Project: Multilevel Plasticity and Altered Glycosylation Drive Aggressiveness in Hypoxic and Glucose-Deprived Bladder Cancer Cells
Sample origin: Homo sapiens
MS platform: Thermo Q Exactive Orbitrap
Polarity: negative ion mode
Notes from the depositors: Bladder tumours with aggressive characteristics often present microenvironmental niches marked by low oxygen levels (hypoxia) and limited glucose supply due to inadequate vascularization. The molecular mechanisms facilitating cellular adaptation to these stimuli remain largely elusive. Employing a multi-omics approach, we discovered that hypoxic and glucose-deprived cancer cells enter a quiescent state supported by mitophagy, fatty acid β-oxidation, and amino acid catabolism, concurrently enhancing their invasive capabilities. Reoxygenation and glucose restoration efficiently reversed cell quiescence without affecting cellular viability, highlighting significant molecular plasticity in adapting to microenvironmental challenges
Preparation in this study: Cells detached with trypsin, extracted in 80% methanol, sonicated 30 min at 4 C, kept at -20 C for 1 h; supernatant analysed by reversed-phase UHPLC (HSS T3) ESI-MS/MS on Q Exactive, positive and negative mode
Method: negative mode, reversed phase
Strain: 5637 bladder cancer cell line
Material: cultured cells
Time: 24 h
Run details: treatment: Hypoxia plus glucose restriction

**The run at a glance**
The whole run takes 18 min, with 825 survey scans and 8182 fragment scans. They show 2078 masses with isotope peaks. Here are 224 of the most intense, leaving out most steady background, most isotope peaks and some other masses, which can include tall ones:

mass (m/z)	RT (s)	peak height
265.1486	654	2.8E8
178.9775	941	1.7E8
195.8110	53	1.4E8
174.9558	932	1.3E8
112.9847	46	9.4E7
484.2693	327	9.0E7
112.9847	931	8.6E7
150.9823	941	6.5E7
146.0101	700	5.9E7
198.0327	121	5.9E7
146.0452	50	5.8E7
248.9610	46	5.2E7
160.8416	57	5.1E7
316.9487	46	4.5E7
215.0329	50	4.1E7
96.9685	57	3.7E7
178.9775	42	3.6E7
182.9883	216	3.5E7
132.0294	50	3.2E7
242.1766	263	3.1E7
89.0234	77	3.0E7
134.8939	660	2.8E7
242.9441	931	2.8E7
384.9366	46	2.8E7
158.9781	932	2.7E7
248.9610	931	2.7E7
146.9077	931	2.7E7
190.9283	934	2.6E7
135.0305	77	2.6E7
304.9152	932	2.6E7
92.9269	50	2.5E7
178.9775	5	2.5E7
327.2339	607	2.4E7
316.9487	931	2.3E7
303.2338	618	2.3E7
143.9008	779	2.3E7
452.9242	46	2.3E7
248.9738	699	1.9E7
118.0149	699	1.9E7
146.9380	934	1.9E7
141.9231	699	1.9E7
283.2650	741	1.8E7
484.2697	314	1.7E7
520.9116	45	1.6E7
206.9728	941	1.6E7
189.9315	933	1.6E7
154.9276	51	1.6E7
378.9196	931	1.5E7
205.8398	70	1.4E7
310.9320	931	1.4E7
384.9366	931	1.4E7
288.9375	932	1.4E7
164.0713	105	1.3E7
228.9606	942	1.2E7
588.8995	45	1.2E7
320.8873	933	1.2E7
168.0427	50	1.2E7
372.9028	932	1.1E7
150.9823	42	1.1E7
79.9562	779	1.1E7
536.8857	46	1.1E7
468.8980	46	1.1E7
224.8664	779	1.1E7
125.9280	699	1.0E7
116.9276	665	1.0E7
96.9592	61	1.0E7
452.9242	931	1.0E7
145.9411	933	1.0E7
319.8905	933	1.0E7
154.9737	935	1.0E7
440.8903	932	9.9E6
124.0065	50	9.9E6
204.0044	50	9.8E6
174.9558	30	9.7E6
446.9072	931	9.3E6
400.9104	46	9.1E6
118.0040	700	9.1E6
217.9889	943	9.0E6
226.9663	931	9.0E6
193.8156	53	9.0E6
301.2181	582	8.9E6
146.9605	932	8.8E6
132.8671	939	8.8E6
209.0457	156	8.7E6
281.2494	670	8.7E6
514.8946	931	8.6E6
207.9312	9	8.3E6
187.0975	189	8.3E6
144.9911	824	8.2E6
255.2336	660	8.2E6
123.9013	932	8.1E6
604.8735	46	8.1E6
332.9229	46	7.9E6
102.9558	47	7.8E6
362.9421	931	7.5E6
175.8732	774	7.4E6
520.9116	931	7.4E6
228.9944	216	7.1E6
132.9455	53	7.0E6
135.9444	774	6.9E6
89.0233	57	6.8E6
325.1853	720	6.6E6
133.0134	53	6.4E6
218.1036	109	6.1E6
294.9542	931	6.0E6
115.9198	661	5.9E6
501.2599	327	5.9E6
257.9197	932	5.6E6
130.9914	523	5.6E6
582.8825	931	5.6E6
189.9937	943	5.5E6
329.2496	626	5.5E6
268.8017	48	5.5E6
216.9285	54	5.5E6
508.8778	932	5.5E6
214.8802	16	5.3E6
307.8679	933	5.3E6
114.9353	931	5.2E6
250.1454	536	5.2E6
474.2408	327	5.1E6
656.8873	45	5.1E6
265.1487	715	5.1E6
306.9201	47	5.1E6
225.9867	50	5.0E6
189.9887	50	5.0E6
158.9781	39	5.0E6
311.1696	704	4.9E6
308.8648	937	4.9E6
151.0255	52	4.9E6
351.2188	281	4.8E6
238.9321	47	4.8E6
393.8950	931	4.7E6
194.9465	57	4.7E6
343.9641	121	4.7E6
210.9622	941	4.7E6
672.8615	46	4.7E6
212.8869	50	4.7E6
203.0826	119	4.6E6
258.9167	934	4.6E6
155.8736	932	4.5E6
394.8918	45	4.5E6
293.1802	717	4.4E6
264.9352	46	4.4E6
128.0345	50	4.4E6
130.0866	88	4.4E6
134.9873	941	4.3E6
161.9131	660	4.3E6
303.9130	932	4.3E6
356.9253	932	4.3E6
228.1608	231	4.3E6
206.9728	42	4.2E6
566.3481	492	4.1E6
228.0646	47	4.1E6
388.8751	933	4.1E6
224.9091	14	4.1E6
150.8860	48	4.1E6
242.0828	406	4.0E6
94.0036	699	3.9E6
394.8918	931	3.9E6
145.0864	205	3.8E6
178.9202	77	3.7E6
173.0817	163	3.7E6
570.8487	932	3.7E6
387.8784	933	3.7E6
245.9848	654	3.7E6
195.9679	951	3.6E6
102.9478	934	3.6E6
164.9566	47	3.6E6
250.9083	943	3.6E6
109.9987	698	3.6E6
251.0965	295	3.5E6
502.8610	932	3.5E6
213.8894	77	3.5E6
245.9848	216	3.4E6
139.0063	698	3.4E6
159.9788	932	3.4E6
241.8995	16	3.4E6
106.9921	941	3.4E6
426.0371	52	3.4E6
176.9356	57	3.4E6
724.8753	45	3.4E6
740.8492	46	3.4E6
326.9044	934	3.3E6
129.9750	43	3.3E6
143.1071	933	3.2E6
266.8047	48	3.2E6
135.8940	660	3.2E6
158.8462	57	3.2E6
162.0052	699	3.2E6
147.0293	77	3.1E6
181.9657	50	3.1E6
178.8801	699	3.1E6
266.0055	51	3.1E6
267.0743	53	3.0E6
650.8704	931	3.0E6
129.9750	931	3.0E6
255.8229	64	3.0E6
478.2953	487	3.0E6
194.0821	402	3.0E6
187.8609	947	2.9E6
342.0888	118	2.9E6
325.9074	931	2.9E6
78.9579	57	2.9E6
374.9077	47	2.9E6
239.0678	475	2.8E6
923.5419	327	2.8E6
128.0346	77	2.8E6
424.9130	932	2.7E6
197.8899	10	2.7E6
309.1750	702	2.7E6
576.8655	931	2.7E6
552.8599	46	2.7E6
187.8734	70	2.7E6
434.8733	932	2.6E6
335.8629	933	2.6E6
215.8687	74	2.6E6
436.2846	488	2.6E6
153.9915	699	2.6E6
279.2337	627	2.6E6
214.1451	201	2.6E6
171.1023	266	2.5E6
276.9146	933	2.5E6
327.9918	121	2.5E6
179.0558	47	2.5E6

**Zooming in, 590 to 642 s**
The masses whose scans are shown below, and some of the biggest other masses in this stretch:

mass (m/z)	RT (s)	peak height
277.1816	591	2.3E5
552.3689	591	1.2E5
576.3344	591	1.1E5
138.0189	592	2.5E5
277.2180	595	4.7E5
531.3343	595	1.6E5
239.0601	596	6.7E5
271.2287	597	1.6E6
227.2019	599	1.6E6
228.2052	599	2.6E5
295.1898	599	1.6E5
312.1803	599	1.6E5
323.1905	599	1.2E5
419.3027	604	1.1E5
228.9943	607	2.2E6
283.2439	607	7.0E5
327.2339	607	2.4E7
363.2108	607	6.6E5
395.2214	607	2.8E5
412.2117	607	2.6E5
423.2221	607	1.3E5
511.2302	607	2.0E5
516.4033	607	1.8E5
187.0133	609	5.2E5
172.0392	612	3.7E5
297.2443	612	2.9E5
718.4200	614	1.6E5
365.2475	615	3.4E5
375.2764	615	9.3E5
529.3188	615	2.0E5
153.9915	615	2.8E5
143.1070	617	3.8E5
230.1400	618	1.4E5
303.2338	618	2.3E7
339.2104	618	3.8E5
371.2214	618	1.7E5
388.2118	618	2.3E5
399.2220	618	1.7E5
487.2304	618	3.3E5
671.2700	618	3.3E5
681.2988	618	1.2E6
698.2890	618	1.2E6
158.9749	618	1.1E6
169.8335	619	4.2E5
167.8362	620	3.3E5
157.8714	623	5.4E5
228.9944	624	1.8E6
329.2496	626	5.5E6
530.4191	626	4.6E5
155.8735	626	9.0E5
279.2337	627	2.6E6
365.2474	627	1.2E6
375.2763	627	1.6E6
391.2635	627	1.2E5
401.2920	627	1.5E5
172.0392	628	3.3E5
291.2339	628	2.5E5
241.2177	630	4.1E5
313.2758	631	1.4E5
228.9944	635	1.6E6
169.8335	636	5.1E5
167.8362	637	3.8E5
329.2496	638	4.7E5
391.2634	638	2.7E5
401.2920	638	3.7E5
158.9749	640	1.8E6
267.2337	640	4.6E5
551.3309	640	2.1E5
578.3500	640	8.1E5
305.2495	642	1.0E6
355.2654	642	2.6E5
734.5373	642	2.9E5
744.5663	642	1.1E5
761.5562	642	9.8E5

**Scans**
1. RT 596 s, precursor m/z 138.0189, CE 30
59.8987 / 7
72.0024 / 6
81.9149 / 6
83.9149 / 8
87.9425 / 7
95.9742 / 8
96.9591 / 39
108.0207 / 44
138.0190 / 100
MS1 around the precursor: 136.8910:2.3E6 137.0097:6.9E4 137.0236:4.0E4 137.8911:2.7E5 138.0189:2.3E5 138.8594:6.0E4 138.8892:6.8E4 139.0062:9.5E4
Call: Likely inorganic or metal-containing ion. (p = 0.65) The spectrum may be mixed.

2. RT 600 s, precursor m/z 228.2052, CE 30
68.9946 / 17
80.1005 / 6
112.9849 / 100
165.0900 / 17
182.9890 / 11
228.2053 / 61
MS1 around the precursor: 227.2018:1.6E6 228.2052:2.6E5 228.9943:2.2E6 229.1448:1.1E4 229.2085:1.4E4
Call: Best ion formula, uncertain: C14H27O2-. The selected precursor is its M+1 isotope peak. The spectrum may be mixed.

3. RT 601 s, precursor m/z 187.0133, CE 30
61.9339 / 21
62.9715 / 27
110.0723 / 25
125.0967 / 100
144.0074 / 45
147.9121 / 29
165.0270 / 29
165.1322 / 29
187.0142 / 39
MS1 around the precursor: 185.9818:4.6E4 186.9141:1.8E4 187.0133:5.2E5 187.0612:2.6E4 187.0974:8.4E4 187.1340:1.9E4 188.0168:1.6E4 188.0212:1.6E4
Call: Precursor loses HNCO to 144.0074.

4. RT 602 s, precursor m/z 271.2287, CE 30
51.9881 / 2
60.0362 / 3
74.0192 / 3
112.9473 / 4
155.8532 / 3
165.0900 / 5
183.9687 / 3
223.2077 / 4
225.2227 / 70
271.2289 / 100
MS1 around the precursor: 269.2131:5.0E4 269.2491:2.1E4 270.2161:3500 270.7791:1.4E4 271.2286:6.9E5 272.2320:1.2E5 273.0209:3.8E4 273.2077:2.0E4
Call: The ion is C16H31O3-. (p = 0.96). Likely class: Fatty Acyls.
Peak formulas, by exact mass: 223.2077 C15H27O- (loss of CH4O2); 225.2227 C15H29O- (loss of CH2O2); 271.2289 C16H31O3- precursor

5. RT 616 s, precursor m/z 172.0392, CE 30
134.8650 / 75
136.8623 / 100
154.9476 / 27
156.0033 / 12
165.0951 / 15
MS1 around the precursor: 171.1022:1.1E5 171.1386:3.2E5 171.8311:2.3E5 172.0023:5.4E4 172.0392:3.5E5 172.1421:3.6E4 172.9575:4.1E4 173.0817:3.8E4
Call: Likely inorganic or metal-containing ion. (p = 0.80)

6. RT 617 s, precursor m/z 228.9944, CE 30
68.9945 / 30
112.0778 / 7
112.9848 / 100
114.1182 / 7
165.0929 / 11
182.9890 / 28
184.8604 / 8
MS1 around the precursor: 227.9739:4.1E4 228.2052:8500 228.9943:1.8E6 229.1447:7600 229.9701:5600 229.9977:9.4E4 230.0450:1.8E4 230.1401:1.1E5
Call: Best ion formula, uncertain: C4H3F6O4-. This scan alone may not settle the call.

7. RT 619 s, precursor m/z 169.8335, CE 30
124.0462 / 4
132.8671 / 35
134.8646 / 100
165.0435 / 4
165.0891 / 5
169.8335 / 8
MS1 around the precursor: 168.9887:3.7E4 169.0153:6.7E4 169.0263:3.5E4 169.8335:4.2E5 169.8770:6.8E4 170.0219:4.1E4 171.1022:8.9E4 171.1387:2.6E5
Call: Likely inorganic or metal-containing ion. This scan alone may not settle the call. (p = 0.78)

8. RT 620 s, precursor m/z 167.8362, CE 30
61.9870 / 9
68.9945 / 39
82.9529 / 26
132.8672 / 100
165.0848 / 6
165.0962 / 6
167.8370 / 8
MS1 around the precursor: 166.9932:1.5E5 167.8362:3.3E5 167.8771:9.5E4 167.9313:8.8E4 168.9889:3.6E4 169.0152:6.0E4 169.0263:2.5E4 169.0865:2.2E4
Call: Likely inorganic or metal-containing ion. (p = 0.80)

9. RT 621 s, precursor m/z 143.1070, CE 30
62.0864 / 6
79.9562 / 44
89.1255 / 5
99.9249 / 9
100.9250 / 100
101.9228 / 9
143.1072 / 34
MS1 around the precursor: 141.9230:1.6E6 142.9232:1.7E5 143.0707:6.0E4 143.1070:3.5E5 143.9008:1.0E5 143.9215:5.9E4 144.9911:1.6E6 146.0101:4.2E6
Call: Likely inorganic or metal-containing ion. (p = 0.80) The spectrum may be mixed.

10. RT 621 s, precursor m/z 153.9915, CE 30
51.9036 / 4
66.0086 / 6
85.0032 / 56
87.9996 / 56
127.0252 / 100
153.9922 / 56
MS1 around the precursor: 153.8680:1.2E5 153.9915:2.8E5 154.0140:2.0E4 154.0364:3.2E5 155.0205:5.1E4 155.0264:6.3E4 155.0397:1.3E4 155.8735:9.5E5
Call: Best ion formula, uncertain: C3H5ClNO4-. This ion alone may not settle the call. Some main peaks are unassigned, so the spectrum may be mixed. The spectrum may be mixed.

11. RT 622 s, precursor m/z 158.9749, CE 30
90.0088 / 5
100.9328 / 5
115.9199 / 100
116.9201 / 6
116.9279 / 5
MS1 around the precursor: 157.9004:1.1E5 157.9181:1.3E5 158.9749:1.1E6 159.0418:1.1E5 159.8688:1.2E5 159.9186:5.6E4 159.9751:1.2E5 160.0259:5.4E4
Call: Likely inorganic or metal-containing ion. (p = 0.80)

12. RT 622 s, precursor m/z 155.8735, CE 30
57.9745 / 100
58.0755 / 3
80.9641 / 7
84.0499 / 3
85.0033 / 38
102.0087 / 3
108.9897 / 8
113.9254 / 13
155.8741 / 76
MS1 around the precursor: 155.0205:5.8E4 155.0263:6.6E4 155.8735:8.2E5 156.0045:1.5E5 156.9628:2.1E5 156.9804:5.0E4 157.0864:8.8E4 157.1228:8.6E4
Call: Likely inorganic or metal-containing ion. This scan alone may not settle the call. (p = 0.78)

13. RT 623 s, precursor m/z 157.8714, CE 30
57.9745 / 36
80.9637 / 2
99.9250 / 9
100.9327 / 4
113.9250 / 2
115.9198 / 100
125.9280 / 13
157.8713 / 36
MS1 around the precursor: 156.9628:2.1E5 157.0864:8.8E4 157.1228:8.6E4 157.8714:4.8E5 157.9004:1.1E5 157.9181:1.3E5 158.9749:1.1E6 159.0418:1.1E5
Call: Likely inorganic or metal-containing ion. (p = 0.80)

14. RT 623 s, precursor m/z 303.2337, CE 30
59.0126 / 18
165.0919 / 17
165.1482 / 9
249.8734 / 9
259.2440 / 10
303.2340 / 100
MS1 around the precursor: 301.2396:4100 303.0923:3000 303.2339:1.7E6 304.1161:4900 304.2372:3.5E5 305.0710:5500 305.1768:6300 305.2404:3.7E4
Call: Best ion formula, uncertain: C20H31O2-.

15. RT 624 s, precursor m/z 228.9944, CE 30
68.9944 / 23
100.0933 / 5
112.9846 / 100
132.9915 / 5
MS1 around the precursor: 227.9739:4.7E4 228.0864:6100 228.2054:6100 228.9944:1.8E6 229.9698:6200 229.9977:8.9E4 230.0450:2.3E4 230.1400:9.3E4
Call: Best ion formula, uncertain: C4H3F6O4-.

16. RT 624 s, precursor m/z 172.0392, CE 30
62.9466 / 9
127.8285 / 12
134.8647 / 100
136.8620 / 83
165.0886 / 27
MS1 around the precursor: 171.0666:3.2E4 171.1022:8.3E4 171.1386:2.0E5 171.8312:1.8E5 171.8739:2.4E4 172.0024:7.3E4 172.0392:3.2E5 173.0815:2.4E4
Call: Likely inorganic or metal-containing ion. This scan alone may not settle the call. (p = 0.78)

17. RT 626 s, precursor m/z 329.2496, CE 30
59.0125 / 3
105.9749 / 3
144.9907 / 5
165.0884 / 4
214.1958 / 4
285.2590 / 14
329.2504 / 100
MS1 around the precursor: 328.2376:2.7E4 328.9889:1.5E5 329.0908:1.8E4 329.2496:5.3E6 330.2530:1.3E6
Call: A weak lead: FA 22:5, C22H34O2, [M-H]-.

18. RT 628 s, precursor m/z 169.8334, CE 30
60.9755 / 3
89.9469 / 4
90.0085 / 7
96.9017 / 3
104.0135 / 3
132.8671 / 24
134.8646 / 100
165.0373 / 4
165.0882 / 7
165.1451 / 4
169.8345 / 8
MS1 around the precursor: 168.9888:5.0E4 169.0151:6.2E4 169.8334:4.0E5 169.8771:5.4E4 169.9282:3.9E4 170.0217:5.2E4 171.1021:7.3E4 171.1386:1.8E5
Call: Likely inorganic or metal-containing ion. (p = 0.80)

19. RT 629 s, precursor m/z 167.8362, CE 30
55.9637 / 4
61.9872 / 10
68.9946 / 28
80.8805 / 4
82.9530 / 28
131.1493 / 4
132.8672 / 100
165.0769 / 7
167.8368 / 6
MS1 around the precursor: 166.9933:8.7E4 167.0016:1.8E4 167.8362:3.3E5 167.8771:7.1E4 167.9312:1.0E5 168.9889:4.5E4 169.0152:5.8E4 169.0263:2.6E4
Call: Likely inorganic or metal-containing ion. (p = 0.80)

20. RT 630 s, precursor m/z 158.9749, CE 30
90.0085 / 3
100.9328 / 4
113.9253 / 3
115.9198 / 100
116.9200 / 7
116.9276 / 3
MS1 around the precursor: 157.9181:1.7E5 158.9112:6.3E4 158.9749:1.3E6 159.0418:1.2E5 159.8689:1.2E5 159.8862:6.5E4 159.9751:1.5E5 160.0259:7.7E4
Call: Likely inorganic or metal-containing ion. (p = 0.80)

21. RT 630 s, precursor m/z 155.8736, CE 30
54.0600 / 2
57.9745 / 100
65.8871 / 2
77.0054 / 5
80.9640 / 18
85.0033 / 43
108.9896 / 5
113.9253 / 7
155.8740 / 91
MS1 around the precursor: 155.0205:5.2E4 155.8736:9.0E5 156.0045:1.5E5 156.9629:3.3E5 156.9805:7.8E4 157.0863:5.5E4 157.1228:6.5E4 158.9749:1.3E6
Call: Likely inorganic or metal-containing ion. This scan alone may not settle the call. (p = 0.78)

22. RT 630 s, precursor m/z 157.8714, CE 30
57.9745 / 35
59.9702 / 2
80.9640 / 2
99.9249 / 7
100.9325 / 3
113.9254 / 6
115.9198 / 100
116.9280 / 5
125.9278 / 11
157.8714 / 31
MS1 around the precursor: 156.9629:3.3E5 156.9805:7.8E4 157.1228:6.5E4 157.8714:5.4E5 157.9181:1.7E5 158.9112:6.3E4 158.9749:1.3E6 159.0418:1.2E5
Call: Likely inorganic or metal-containing ion. (p = 0.80)

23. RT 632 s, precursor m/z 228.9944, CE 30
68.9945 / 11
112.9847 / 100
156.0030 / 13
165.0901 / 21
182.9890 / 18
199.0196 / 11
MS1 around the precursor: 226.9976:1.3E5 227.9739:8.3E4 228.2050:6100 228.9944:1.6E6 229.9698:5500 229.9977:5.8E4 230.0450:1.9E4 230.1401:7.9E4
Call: Best ion formula, uncertain: C4H3F6O4-. This scan alone may not settle the call.

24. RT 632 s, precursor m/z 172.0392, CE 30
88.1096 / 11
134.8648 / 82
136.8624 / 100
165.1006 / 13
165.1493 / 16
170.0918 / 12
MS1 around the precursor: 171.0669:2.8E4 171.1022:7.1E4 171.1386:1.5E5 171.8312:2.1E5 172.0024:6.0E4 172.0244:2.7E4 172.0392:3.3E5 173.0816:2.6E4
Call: Likely inorganic or metal-containing ion. This scan alone may not settle the call. (p = 0.78) The spectrum may be mixed.

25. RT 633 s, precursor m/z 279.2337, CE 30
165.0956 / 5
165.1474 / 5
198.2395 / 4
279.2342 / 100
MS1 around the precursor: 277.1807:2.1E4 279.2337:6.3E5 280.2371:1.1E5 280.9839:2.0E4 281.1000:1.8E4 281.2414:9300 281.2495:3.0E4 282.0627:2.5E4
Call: Best ion formula, uncertain: C18H31O2-.

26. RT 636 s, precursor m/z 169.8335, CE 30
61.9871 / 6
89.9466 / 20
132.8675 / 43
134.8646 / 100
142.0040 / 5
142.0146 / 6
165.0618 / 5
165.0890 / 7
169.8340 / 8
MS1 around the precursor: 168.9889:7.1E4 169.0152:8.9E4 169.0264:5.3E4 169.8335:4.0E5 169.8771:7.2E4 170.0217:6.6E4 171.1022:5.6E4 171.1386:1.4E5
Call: Likely inorganic or metal-containing ion. (p = 0.80)

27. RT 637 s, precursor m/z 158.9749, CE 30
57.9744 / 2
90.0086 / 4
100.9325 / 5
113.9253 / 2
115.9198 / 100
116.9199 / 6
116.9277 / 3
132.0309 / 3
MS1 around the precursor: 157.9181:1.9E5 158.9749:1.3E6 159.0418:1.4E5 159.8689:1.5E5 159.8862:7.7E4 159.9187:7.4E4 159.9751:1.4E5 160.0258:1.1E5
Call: Likely inorganic or metal-containing ion. (p = 0.80)

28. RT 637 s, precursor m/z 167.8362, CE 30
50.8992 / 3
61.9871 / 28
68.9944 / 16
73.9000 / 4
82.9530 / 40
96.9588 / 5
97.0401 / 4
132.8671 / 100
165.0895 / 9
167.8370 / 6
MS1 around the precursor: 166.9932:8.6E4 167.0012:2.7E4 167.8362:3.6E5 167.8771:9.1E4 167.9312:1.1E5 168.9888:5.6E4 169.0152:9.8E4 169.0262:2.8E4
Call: Likely inorganic or metal-containing ion. (p = 0.80)

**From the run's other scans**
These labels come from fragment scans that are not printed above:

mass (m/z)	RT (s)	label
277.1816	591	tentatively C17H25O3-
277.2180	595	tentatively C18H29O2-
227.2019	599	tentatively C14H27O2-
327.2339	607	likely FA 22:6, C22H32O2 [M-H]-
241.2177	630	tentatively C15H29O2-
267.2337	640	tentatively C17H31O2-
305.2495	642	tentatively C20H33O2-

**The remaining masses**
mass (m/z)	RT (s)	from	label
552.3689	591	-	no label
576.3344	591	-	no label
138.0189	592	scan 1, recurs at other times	probably an inorganic or metal-containing ion (perhaps background, or a peak's tail)
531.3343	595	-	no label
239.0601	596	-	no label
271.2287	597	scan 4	C16H31O3-
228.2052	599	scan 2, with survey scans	probably an isotope peak of 227.2019
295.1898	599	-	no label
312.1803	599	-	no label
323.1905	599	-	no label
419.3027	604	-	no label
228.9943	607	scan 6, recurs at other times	tentatively C4H3F6O4- (perhaps background, or a peak's tail)
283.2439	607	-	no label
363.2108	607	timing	probably [M+Cl]- of the molecule that gives 327.2339 (likely FA 22:6)
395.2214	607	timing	probably [M-H+HCOONa]- of the molecule that gives 327.2339 (likely FA 22:6)
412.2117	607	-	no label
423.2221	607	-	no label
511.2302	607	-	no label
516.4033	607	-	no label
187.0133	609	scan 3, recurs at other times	no label (perhaps background, or a peak's tail)
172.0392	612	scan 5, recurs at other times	probably an inorganic or metal-containing ion (perhaps background, or a peak's tail)
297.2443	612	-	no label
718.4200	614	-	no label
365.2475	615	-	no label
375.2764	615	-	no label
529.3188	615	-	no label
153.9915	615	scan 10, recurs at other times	tentatively C3H5ClNO4- (the spectrum may be mixed) (perhaps background, or a peak's tail)
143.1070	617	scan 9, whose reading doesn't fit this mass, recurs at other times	no label (perhaps background, or a peak's tail)
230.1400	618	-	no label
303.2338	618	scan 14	tentatively C20H31O2-, which with 339.2104 and 371.2214 fits [M-H]- of C20H32O2
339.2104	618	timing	probably [M+Cl]- of the molecule that gives 303.2338 (tentatively C20H32O2)
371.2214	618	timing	probably [M-H+HCOONa]- of the molecule that gives 303.2338 (tentatively C20H32O2)
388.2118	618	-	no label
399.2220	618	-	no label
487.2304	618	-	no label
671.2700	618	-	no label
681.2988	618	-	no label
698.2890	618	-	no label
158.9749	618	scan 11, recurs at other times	probably an inorganic or metal-containing ion (perhaps background, or a peak's tail)
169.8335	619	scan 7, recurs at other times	probably an inorganic or metal-containing ion (perhaps background, or a peak's tail)
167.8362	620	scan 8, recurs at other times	probably an inorganic or metal-containing ion (perhaps background, or a peak's tail)
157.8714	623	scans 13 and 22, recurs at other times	probably an inorganic or metal-containing ion (perhaps background, or a peak's tail)
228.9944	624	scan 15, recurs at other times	tentatively C4H3F6O4- (perhaps background, or a peak's tail)
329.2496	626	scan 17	tentatively FA 22:5, C22H34O2 [M-H]-
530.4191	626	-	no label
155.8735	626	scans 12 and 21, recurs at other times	probably an inorganic or metal-containing ion (perhaps background, or a peak's tail)
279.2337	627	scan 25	tentatively C18H31O2-
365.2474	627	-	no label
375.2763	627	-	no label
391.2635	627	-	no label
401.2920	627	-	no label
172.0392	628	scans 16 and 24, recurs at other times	probably an inorganic or metal-containing ion (perhaps background, or a peak's tail)
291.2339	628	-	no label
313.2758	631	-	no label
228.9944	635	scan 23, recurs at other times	tentatively C4H3F6O4- (perhaps background, or a peak's tail)
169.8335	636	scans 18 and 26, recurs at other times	probably an inorganic or metal-containing ion (perhaps background, or a peak's tail)
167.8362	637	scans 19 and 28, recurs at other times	probably an inorganic or metal-containing ion (perhaps background, or a peak's tail)
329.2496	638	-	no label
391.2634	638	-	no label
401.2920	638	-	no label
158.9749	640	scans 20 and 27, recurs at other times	probably an inorganic or metal-containing ion (perhaps background, or a peak's tail)
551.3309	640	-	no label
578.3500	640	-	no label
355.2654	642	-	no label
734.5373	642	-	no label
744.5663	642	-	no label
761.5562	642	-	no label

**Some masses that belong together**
- At 607 s, 3 masses probably come from one molecule, likely FA 22:6 (C22H32O2): 327.2339 [M-H]-, 363.2108 [M+Cl]- and 395.2214 [M-H+HCOONa]-.
- At 618 s, 3 masses probably come from one molecule, C20H32O2: 303.2338 [M-H]-, 339.2104 [M+Cl]- and 371.2214 [M-H+HCOONa]-.